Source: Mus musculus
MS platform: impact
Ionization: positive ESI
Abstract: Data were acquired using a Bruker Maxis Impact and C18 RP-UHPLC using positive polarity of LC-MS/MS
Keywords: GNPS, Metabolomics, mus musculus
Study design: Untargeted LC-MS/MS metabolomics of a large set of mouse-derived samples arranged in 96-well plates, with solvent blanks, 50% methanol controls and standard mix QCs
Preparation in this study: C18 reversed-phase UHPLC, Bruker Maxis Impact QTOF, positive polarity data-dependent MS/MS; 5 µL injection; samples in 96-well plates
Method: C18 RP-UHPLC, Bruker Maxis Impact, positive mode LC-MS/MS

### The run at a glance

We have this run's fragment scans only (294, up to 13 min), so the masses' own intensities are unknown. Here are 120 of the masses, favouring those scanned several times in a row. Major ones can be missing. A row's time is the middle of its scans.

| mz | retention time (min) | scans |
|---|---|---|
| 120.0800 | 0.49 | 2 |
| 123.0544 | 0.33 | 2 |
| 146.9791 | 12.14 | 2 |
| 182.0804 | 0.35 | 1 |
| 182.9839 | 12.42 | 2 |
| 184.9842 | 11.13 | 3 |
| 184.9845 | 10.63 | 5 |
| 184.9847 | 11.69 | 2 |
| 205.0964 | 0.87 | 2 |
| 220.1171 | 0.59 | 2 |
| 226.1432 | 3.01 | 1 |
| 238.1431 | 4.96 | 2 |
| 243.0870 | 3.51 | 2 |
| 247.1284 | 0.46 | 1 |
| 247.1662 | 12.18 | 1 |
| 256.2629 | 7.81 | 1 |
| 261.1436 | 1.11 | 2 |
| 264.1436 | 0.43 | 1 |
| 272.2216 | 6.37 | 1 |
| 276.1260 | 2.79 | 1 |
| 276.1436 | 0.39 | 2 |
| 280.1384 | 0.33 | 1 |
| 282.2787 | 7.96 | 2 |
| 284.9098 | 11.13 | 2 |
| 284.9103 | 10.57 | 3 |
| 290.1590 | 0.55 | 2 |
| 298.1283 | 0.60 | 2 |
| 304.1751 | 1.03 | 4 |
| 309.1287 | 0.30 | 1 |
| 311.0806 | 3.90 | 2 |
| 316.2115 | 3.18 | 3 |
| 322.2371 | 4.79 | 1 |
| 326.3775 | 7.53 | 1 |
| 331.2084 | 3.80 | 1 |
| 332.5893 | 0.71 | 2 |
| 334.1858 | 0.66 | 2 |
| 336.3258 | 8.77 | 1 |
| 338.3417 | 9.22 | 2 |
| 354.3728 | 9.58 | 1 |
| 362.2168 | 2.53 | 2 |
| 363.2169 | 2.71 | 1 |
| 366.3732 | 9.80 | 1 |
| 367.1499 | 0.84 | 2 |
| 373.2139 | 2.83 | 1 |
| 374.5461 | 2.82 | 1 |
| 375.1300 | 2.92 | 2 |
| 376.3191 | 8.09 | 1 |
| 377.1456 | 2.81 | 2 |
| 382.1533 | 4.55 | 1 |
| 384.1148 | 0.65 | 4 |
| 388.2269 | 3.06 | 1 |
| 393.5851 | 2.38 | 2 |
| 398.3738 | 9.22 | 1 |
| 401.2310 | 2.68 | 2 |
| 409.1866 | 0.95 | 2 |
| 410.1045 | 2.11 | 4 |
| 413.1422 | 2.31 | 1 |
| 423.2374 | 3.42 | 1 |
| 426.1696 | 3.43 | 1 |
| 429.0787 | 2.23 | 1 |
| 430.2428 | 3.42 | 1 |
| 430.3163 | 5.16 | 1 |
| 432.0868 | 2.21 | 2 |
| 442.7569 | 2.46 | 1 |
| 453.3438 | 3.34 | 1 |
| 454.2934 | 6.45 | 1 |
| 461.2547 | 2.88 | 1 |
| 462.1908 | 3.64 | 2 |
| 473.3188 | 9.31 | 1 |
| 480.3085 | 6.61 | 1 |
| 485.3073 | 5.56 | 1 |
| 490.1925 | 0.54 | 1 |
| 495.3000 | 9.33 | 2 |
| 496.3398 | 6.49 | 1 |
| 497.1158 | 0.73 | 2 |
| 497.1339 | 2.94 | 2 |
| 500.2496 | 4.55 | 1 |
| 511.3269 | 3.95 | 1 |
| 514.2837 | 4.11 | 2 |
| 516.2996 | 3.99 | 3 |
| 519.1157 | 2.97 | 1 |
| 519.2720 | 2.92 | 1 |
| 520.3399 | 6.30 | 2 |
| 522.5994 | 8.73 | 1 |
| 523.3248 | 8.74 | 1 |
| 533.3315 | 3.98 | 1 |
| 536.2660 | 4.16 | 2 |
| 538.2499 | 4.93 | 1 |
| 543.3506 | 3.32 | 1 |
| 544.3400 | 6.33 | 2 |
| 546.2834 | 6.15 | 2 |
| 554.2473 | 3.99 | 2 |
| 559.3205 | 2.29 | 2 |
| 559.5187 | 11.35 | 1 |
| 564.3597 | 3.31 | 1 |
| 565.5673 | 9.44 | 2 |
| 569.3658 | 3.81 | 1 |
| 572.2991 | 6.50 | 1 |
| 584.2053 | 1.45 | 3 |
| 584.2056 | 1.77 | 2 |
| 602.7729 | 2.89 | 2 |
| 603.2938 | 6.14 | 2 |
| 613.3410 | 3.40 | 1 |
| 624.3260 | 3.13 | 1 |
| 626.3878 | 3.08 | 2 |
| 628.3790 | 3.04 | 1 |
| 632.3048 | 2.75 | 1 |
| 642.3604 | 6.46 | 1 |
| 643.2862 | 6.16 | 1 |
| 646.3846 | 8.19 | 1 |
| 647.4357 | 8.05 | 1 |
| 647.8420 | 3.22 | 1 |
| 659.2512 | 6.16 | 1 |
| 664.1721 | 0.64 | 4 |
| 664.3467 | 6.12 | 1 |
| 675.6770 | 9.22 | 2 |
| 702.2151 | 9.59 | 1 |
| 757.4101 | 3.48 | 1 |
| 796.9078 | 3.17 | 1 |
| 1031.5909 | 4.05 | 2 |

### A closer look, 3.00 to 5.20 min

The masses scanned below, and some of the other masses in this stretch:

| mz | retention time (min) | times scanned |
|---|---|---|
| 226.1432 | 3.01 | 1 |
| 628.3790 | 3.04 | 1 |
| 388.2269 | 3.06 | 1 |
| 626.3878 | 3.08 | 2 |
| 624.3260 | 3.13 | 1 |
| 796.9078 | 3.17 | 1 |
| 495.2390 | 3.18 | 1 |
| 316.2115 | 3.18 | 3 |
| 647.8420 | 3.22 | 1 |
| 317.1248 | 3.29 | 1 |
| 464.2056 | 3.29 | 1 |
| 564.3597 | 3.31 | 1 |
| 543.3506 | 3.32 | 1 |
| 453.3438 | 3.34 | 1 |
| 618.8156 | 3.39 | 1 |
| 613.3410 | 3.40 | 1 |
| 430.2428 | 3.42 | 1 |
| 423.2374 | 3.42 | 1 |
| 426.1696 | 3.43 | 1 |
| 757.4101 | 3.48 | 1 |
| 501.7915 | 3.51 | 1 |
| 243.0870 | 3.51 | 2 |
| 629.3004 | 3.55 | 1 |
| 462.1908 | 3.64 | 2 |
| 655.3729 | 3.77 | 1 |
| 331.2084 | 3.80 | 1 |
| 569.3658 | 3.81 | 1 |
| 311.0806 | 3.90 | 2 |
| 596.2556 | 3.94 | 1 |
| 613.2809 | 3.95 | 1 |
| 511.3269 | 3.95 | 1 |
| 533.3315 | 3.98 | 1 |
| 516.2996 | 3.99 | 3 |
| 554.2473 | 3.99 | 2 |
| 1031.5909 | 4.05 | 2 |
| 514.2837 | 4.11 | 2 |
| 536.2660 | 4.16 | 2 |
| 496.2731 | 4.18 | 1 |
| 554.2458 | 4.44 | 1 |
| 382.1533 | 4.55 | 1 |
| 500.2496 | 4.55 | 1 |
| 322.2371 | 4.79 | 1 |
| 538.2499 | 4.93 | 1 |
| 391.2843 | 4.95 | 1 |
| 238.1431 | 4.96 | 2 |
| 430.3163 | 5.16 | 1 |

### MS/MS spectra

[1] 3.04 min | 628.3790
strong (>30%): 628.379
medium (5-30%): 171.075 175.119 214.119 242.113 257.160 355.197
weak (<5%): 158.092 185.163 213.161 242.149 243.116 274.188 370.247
Fragments with one fitting formula: 171.075 C7H11N2O3+, 158.092 C6H12N3O2+.

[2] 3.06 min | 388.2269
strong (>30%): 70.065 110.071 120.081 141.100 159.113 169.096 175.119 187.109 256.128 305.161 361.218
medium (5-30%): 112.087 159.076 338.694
Fragments with one fitting formula: 169.096 C8H13N2O2+, 159.076 C6H11N2O3+, 120.081 C8H10N+, 70.065 C4H8N+. Often a marker: 120.081 (phenylalanine immonium), 70.065 (proline immonium); isomers are possible.

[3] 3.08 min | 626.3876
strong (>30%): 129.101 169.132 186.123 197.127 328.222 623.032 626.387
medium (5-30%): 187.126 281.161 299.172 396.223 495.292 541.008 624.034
Ion C29H52N7O8+, likely [M+H]+ of C29H51N7O8; structure open.
Peaks:
  m/z 129.101 C6H13N2O+
  m/z 169.132 C9H17N2O+
  m/z 186.123 C8H16N3O2+
  m/z 197.127 C10H17N2O2+
  m/z 626.387 C29H52N7O8+ precursor

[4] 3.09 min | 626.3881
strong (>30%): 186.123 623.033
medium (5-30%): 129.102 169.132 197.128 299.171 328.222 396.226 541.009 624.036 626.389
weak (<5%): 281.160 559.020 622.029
Ion C29H52N7O8+, likely [M+H]+ of C29H51N7O8; structure open. Much of the strong signal is not assigned to this ion.

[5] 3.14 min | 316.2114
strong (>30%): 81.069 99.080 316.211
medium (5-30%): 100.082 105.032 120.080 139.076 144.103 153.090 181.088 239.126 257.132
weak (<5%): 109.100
Composition C16H30NO5+; not identified further.
Peaks:
  m/z 81.069 C6H9+
  m/z 99.080 C6H11O+
  m/z 105.032 C7H5O+
  m/z 109.100 C8H13+
  m/z 120.080 C8H10N+
  m/z 153.090 C9H13O2+
  m/z 239.126 C13H19O4+
  m/z 316.211 C16H30NO5+ precursor

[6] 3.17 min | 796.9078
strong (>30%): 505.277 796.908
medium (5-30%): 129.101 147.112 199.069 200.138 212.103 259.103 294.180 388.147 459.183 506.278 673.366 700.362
Fragments with one fitting formula: 147.112 C6H15N2O2+, 129.101 C6H13N2O+.

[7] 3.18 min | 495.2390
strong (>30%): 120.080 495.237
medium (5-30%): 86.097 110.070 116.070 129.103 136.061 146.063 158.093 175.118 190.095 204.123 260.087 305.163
Ion C22H35N6O5S+, likely [M+H]+ of C22H34N6O5S; structure open.
Chance of each structure for C22H34N6O5S [M+H]+:
  CSCCC(NC(C)=O)C(=O)NC(Cc1ccccc1)C(=O)NC(CCCNC(=N)N)C(=O)O (in silico), p=0.12
  something else, p=0.88
Peaks:
  m/z 110.070 C5H8N3+
  m/z 116.070 C5H10NO2+
  m/z 120.080 C8H10N+
  m/z 129.103 C6H13N2O+
  m/z 136.061 C5H6N5+
  m/z 146.063 C6H12NOS+
  m/z 175.118 C6H15N4O2+
  m/z 190.095 C8H10N6+•
  m/z 204.123 C10H14N5+
  m/z 495.237 C22H35N6O5S+ precursor

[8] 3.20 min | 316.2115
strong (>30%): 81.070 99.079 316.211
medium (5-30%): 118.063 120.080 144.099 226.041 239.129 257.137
Precursor loses C3H9N to 257.137.

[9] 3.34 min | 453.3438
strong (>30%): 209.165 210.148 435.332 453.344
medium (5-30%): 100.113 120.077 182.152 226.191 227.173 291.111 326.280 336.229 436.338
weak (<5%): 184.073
Precursor loses H2O to 435.332.

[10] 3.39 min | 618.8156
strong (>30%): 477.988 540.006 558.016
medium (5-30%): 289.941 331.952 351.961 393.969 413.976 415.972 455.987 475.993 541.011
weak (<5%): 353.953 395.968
Likely inorganic or metal-containing ion.

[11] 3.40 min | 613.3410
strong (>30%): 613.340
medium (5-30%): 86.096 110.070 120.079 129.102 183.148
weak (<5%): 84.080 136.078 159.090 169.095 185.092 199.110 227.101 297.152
Fragments with one fitting formula: 129.102 C6H13N2O+, 86.096 C5H12N+, 84.080 C5H10N+. Often a marker: 86.096 (leucine or isoleucine immonium), 84.080 (lysine or pipecolate immonium); isomers are possible.

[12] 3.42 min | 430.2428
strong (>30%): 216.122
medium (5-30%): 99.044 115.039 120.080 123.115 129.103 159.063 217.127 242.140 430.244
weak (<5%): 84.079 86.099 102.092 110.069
Fragments with one fitting formula: 120.080 C8H10N+, 115.039 C5H7O3+, 99.044 C5H7O2+.

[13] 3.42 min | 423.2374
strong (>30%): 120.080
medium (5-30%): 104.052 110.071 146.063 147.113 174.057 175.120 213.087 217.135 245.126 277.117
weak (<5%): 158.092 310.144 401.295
Fragments with one fitting formula: 120.080 C8H10N+, 110.071 C5H8N3+. Often a marker: 120.080 (phenylalanine immonium), 110.071 (histidine immonium); isomers are possible.

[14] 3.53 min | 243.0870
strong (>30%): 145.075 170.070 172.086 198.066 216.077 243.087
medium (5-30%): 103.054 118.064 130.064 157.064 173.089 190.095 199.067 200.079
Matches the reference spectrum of lumichrome. Formula C12H10N4O2, ion [M+H]+, structure O=c1[nH]c(=O)[nH]c2nc3cc(C)c(C)cc3nc12. Stereochemistry is not determined. Belongs to Organoheterocyclic compounds / Pteridines and derivatives.
Peaks:
  m/z 103.054 C8H7+
  m/z 118.064 C8H8N+
  m/z 130.064 C9H8N+
  m/z 145.075 C9H9N2+ loss of C3H2N2O2
  m/z 170.070 C10H8N3+ loss of C2H3NO2
  m/z 172.086 C10H10N3+ loss of C2HNO2
  m/z 198.066 C11H8N3O+ loss of CH3NO
  m/z 243.087 C12H11N4O2+ precursor

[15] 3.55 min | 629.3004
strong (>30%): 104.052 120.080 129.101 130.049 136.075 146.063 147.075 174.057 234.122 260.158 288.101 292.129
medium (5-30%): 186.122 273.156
Fragments with one fitting formula: 147.075 C5H11N2O3+, 136.075 C8H10NO+, 130.049 C5H8NO3+, 120.080 C8H10N+. Often a marker: 136.075 (tyrosine immonium), 120.080 (phenylalanine immonium); isomers are possible.

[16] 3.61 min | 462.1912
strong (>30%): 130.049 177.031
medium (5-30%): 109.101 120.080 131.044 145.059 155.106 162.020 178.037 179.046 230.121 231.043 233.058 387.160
Ion C19H32N3O8S+, likely [M+H]+ of C19H31N3O8S; structure open.
Peaks:
  m/z 109.101 C8H13+
  m/z 120.080 C8H10N+
  m/z 130.049 C5H8NO3+
  m/z 131.044 C4H7N2O3+
  m/z 155.106 C9H15O2+
  m/z 177.031 C5H9N2O3S+

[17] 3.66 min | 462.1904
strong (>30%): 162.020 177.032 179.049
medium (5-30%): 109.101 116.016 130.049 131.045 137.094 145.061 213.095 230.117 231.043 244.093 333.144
Ion C19H32N3O8S+, likely [M+H]+ of C19H31N3O8S; structure open. This scan alone may not settle the call.
Chance of each structure for C19H31N3O8S [M+H]+:
  CCCCCC1OC(=O)CC1SCC(NC(=O)CCC(N)C(=O)O)C(=O)NCC(=O)O (in silico), p=0.12
  something else, p=0.88
Peaks:
  m/z 109.101 C8H13+
  m/z 116.016 C4H6NOS+
  m/z 130.049 C5H8NO3+
  m/z 131.045 C4H7N2O3+
  m/z 137.094 C9H13O+
  m/z 145.061 C5H9N2O3+
  m/z 179.049 C13H7O+
  m/z 244.093 C11H16O6+•
  m/z 333.144 C17H21N2O5+

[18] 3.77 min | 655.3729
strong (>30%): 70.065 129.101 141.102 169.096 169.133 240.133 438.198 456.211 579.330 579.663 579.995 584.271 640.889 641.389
Fragments with one fitting formula: 169.133 C9H17N2O+, 169.096 C8H13N2O2+, 141.102 C7H13N2O+, 129.101 C6H13N2O+, 70.065 C4H8N+. Often a marker: 70.065 (proline immonium); isomers are possible.

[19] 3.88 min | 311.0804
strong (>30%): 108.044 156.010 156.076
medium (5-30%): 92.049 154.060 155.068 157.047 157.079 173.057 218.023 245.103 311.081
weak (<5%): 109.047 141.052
[M+H]+ of C12H14N4O4S, probably Sulfadimethoxine, COc1cc(NS(=O)(=O)c2ccc(N)cc2)nc(OC)n1. Likely class: Benzene and substituted derivatives.
Chance of each structure for C12H14N4O4S [M+H]+:
  Sulfadimethoxine, COc1cc(NS(=O)(=O)c2ccc(N)cc2)nc(OC)n1, p=0.79
  sulphamoprine, COc1cc(OC)nc(NS(=O)(=O)c2ccc(N)cc2)n1, p=0.09
  Sulfadoxine, COc1ncnc(NS(=O)(=O)c2ccc(N)cc2)c1OC, p=0.05
  something else, p=0.07
Peaks:
  m/z 92.049 C6H6N+ (piece *c1ccc(N)cc1)
  m/z 108.044 C6H6NO+
  m/z 154.060 C6H8N3O2+ (piece *Nc1cc(OC)nc(OC)n1)
  m/z 156.010 C6H6NO2S+ (piece *S(=O)(=O)c1ccc(N)cc1)
  m/z 156.076 C6H10N3O2+ (piece *Nc1cc(OC)nc(OC)n1)
  m/z 245.103 C12H13N4O2+ loss of H2O2S
  m/z 311.081 C12H15N4O4S+ precursor

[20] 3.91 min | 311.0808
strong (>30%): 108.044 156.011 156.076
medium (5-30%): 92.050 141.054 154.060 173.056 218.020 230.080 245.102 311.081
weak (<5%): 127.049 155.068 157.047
[M+H]+ of C12H14N4O4S, probably Sulfadimethoxine, COc1cc(NS(=O)(=O)c2ccc(N)cc2)nc(OC)n1. Likely class: Benzene and substituted derivatives.
Chance of each structure for C12H14N4O4S [M+H]+:
  Sulfadimethoxine, COc1cc(NS(=O)(=O)c2ccc(N)cc2)nc(OC)n1, p=0.78
  sulphamoprine, COc1cc(OC)nc(NS(=O)(=O)c2ccc(N)cc2)n1, p=0.09
  Sulfadoxine, COc1ncnc(NS(=O)(=O)c2ccc(N)cc2)c1OC, p=0.05
  something else, p=0.08
Peaks:
  m/z 92.050 C6H6N+ (piece *c1ccc(N)cc1)
  m/z 108.044 C6H6NO+
  m/z 127.049 C5H7N2O2+
  m/z 141.054 C7H9O3+
  m/z 154.060 C6H8N3O2+ (piece *Nc1cc(OC)nc(OC)n1)
  m/z 156.011 C6H6NO2S+ (piece *S(=O)(=O)c1ccc(N)cc1)
  m/z 156.076 C6H10N3O2+ (piece *Nc1cc(OC)nc(OC)n1)
  m/z 245.102 C12H13N4O2+ loss of H2O2S
  m/z 311.081 C12H15N4O4S+ precursor

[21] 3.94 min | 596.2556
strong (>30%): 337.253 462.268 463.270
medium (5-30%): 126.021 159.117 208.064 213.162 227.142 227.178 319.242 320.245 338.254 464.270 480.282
[M+H]+ of C26H45NO10S2; a weak lead is 3-Sulfocholyltaurine, CC(CCC(=O)NCCS(=O)(=O)O)C1CCC2C3C(O)CC4CC(OS(=O)(=O)O)CCC4(C)C3CC(O)C12C or something close to it. Likely class: Steroids and steroid derivatives.
Chance of each structure for C26H45NO10S2 [M+H]+:
  3-Sulfocholyltaurine, CC(CCC(=O)NCCS(=O)(=O)O)C1CCC2C3C(O)CC4CC(OS(=O)(=O)O)CCC4(C)C3CC(O)C12C, p=0.40
  CC(CCC(=O)NCCS(=O)(=O)O)C1CCC2C3C(OS(=O)(=O)O)CC4CC(O)CCC4(C)C3CC(O)C12C, p=0.13
  CC(CCC(=O)NCCS(=O)(=O)O)C1CCC2C3C(OS(=O)(=O)O)C(O)C4CC(O)CCC4(C)C3CCC12C, p=0.06
  something else, p=0.41
Peaks:
  m/z 126.021 C2H8NO3S+
  m/z 159.117 C12H15+
  m/z 208.064 C7H14NO4S+
  m/z 213.162 C16H21+
  m/z 227.142 C16H19O+
  m/z 227.178 C17H23+
  m/z 319.242 C21H35S+

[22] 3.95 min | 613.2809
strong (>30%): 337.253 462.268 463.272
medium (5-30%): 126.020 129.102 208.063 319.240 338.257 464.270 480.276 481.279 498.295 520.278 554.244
Comes out with scan 21, and the two masses fit one molecule, C26H45NO10S2, as [M+H]+ there and [M+NH4]+ here. [M+NH4]+ of C26H45NO10S2; a weak lead is 3-Sulfocholyltaurine, CC(CCC(=O)NCCS(=O)(=O)O)C1CCC2C3C(O)CC4CC(OS(=O)(=O)O)CCC4(C)C3CC(O)C12C or something close to it.
Chance of each structure for C26H45NO10S2 [M+NH4]+:
  3-Sulfocholyltaurine, CC(CCC(=O)NCCS(=O)(=O)O)C1CCC2C3C(O)CC4CC(OS(=O)(=O)O)CCC4(C)C3CC(O)C12C, p=0.13
  CC(CCC(=O)NCCS(=O)(=O)O)C1CCC2C3C(OS(=O)(=O)O)CC4CC(O)CCC4(C)C3CC(O)C12C, p=0.08
  something else, p=0.79
Peaks:
  m/z 129.102 C6H13N2O+
  m/z 208.063 C7H14NO4S+
  m/z 337.253 C21H37OS+
  m/z 480.276 C22H42NO10+
  m/z 554.244 C24H44NO9S2+ loss of C2H5NO

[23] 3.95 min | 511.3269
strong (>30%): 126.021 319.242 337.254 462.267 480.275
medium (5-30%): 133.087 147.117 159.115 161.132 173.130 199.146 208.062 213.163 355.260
Fragments with one fitting formula: 161.132 C12H17+.

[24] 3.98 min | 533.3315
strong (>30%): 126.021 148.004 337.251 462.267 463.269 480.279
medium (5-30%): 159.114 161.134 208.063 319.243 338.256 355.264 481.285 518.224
Ion formula probably C27H49O10+. This spectrum alone may not be enough to confirm it. Much of the strong signal is not assigned to this ion.

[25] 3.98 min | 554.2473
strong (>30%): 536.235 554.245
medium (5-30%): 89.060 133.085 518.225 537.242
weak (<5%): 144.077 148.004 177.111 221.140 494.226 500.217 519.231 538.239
Precursor loses H2O to 536.235, 2 H2O to 518.225. Candidate ion formulas, none certain: C27H37N3NaO8+, score 0.56. If right, neutral C27H37N3O8, [M+Na]+. Assuming C27H37N3NaO8+: peaks explained: 536.235 C27H35N3NaO7+, 494.226 C27H32N3O6+, 144.077 C8H11NNa+.

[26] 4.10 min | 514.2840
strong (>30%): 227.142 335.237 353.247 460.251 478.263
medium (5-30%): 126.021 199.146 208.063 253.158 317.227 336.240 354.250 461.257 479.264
[M+H]+ of C26H43NO7S, probably 7-oxo-taurodeoxycholate, CC(CCC(=O)NCCS(=O)(=O)O)C1CCC2C3C(=O)CC4CC(O)CCC4(C)C3CC(O)C12C.

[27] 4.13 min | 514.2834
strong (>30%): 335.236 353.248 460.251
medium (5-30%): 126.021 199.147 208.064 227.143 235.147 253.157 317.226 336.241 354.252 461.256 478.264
[M+H]+ of C26H43NO7S, probably 7-oxo-taurodeoxycholate, CC(CCC(=O)NCCS(=O)(=O)O)C1CCC2C3C(=O)CC4CC(O)CCC4(C)C3CC(O)C12C. Likely class: Steroids and steroid derivatives.
Chance of each structure for C26H43NO7S [M+H]+:
  7-oxo-taurodeoxycholate, CC(CCC(=O)NCCS(=O)(=O)O)C1CCC2C3C(=O)CC4CC(O)CCC4(C)C3CC(O)C12C, p=0.70
  something else, p=0.30
Peaks:
  m/z 126.021 C2H8NO3S+
  m/z 199.147 C15H19+
  m/z 227.143 C16H19O+
  m/z 235.147 C18H19+
  m/z 253.157 C18H21O+
  m/z 317.226 C24H29+
  m/z 335.236 C24H31O+
  m/z 353.248 C21H37O2S+

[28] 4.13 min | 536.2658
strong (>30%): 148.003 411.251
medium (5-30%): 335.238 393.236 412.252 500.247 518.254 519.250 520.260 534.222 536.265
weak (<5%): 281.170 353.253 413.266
Elutes with scan 26, and together they fit one molecule, C26H43NO7S, as [M+H]+ there and [M+Na]+ here. From this scan alone: [M+Na]+ of C26H43NO7S; a weak lead is CC(CCC(=O)NCCS(=O)(=O)O)C1CCC2C3C(O)CC4CC(O)CCC4(C)C3CC(=O)C12C or something close to it. Likely class: Steroids and steroid derivatives.
Peaks:
  m/z 281.170 C14H26NaO4+
  m/z 335.238 C21H35OS+
  m/z 411.251 C21H40NaO4S+
  m/z 536.265 C26H43NNaO7S+ precursor

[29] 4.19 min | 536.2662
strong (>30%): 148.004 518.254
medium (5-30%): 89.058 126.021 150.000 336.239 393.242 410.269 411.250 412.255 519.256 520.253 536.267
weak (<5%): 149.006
Appears at about the same time as scan 26, and together they fit one molecule, C26H43NO7S, as [M+H]+ there and [M+Na]+ here. Without that clue: [M+Na]+ of C26H43NO7S; a weak lead is CC(CCC(=O)NCCS(=O)(=O)O)C1CCC2C3C(O)CC4CC(O)CCC4(C)C3CC(=O)C12C or something close to it. Likely class: Steroids and steroid derivatives.
Peaks:
  m/z 126.021 C2H8NO3S+
  m/z 148.004 C2H7NNaO3S+
  m/z 411.250 C24H36NaO4+
  m/z 412.255 C24H37NaO4+•
  m/z 536.267 C26H43NNaO7S+ precursor

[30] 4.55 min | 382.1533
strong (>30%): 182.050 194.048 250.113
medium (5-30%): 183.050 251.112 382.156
[M+H]+ of C16H23N5O4S, probably CSc1nc(NCC=C(C)C)c2ncn(C3OC(CO)C(O)C3O)c2n1. Likely class: Purine nucleosides.
Chance of each structure for C16H23N5O4S [M+H]+:
  CSc1nc(NCC=C(C)C)c2ncn(C3OC(CO)C(O)C3O)c2n1, p=0.77
  something else, p=0.23
Peaks:
  m/z 182.050 C8H10N2OS+•
  m/z 183.050 C6H7N4O3+
  m/z 194.048 C7H8N5S+
  m/z 251.112 C11H15N4O3+
  m/z 382.156 C16H24N5O4S+ precursor

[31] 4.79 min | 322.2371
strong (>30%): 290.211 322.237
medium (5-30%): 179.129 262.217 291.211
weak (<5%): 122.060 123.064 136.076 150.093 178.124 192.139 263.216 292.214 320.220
[M+H]+ of C19H31NO3; a weak lead is methyl 12-(5-hydroxy-6-methyl-2-pyridinyl)dodecanoate, COC(=O)CCCCCCCCCCCc1ccc(O)c(C)n1 or something close to it.
Chance of each structure for C19H31NO3 [M+H]+:
  methyl 12-(5-hydroxy-6-methyl-2-pyridinyl)dodecanoate, COC(=O)CCCCCCCCCCCc1ccc(O)c(C)n1, p=0.27
  something else, p=0.73
Peaks:
  m/z 122.060 C7H8NO+
  m/z 136.076 C8H10NO+
  m/z 179.129 C11H17NO+•
  m/z 290.211 C18H28NO2+ loss of CH4O
  m/z 322.237 C19H32NO3+ precursor

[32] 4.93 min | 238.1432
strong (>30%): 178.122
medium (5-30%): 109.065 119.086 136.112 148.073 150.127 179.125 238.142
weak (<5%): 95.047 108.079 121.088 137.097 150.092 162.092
Ion C13H20NO3+, likely [M+H]+ of C13H19NO3; structure open.
Peaks:
  m/z 109.065 C7H9O+
  m/z 136.112 C9H14N+
  m/z 150.127 C10H16N+ loss of C3H4O3
  m/z 178.122 C11H16NO+ loss of C2H4O2
  m/z 238.142 C13H20NO3+ precursor

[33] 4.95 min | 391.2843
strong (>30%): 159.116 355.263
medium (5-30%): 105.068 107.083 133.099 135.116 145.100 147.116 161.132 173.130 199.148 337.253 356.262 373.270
Composition C24H39O4+; not identified further. This scan alone may not settle the call.

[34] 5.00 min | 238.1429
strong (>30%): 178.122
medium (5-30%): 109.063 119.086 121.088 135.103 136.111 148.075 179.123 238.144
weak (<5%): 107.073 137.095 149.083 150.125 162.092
Ion C13H20NO3+, likely [M+H]+ of C13H19NO3; structure open.
Peaks:
  m/z 136.111 C9H14N+
  m/z 137.095 C9H13O+
  m/z 148.075 C9H10NO+ loss of C4H10O2
  m/z 178.122 C11H16NO+ loss of C2H4O2
  m/z 238.144 C13H20NO3+ precursor

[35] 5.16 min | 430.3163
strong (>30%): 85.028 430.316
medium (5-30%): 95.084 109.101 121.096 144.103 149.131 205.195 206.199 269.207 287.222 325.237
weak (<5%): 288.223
Probably CAR 16:1;O2, C23H43NO6, as [M+H]+. This scan alone may not settle the call.
Peaks:
  m/z 85.028 C4H5O2+
  m/z 95.084 C7H11+
  m/z 109.101 C8H13+
  m/z 149.131 C11H17+
  m/z 205.195 C15H25+
  m/z 325.237 C22H31NO+•
  m/z 430.316 C23H44NO6+ precursor

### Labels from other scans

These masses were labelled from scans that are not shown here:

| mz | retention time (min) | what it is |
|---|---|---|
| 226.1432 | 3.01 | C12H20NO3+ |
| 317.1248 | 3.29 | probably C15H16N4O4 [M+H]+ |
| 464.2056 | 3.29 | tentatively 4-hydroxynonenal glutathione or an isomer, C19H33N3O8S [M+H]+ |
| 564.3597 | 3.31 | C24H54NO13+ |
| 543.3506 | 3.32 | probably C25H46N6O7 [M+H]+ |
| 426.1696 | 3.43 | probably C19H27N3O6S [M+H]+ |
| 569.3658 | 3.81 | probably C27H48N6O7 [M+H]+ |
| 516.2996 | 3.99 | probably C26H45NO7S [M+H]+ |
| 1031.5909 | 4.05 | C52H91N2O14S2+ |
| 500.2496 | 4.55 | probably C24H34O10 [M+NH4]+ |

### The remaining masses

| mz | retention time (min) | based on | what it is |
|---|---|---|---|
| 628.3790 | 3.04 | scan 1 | not assigned |
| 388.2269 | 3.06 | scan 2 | not assigned |
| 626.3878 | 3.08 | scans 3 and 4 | probably C29H51N7O8 [M+H]+ |
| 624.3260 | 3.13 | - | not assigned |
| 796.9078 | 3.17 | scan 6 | not assigned |
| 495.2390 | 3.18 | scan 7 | probably C22H34N6O5S [M+H]+ |
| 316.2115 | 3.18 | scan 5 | C16H30NO5+ |
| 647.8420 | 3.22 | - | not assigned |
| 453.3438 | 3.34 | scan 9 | not assigned |
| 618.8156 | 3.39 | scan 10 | probably an inorganic or metal-containing ion |
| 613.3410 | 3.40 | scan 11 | not assigned |
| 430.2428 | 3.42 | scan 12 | not assigned |
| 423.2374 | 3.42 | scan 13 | not assigned |
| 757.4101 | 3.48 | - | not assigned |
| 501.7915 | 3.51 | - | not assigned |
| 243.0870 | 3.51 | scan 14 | putatively lumichrome, C12H10N4O2 [M+H]+ |
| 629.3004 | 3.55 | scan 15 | not assigned |
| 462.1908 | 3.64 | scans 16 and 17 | probably C19H31N3O8S [M+H]+ |
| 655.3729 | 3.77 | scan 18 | not assigned |
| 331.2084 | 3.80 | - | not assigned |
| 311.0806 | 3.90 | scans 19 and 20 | likely Sulfadimethoxine, C12H14N4O4S [M+H]+, often an added standard |
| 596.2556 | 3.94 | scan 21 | tentatively 3-Sulfocholyltaurine or an isomer, C26H45NO10S2 [M+H]+ |
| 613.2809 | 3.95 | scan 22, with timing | probably [M+NH4]+ of the molecule that gives 596.2556 (tentatively 3-Sulfocholyltaurine or an isomer) |
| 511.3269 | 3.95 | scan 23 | not assigned |
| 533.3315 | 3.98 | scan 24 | tentatively C27H49O10+ (the spectrum may be mixed) |
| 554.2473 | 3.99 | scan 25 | not assigned |
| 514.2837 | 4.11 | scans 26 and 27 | likely 7-oxo-taurodeoxycholate, C26H43NO7S [M+H]+ |
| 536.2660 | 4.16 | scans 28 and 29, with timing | tentatively CC(CCC(=O)NCCS(=O)(=O)O)C1CCC2C3C(O)CC4CC(O)CCC4(C)C3CC(=O)C12C or an isomer, C26H43NO7S [M+Na]+, though it may just be [M+Na]+ of the molecule that gives 514.2837 (likely 7-oxo-taurodeoxycholate) |
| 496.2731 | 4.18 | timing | probably [M+H-H2O]+ of the molecule that gives 514.2837 (likely 7-oxo-taurodeoxycholate) |
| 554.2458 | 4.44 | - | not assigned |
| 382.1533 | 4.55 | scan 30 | likely CSc1nc(NCC=C(C)C)c2ncn(C3OC(CO)C(O)C3O)c2n1, C16H23N5O4S [M+H]+ |
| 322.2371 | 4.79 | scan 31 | tentatively methyl 12-(5-hydroxy-6-methyl-2-pyridinyl)dodecanoate or an isomer, C19H31NO3 [M+H]+ |
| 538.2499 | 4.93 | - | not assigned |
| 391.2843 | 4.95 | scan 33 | probably C24H39O4+ |
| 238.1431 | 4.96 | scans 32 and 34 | probably C13H19NO3 [M+H]+ |
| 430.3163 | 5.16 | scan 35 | likely CAR 16:1;O2, C23H43NO6 [M+H]+ |

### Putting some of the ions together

- At 3.94 min, 2 masses probably come from one molecule, tentatively 3-Sulfocholyltaurine or an isomer (C26H45NO10S2): 596.2556 [M+H]+ and 613.2809 [M+NH4]+.
- At 4.11 min, 2 masses probably come from one molecule, likely 7-oxo-taurodeoxycholate (C26H43NO7S): 514.2837 [M+H]+ and 496.2731 [M+H-H2O]+.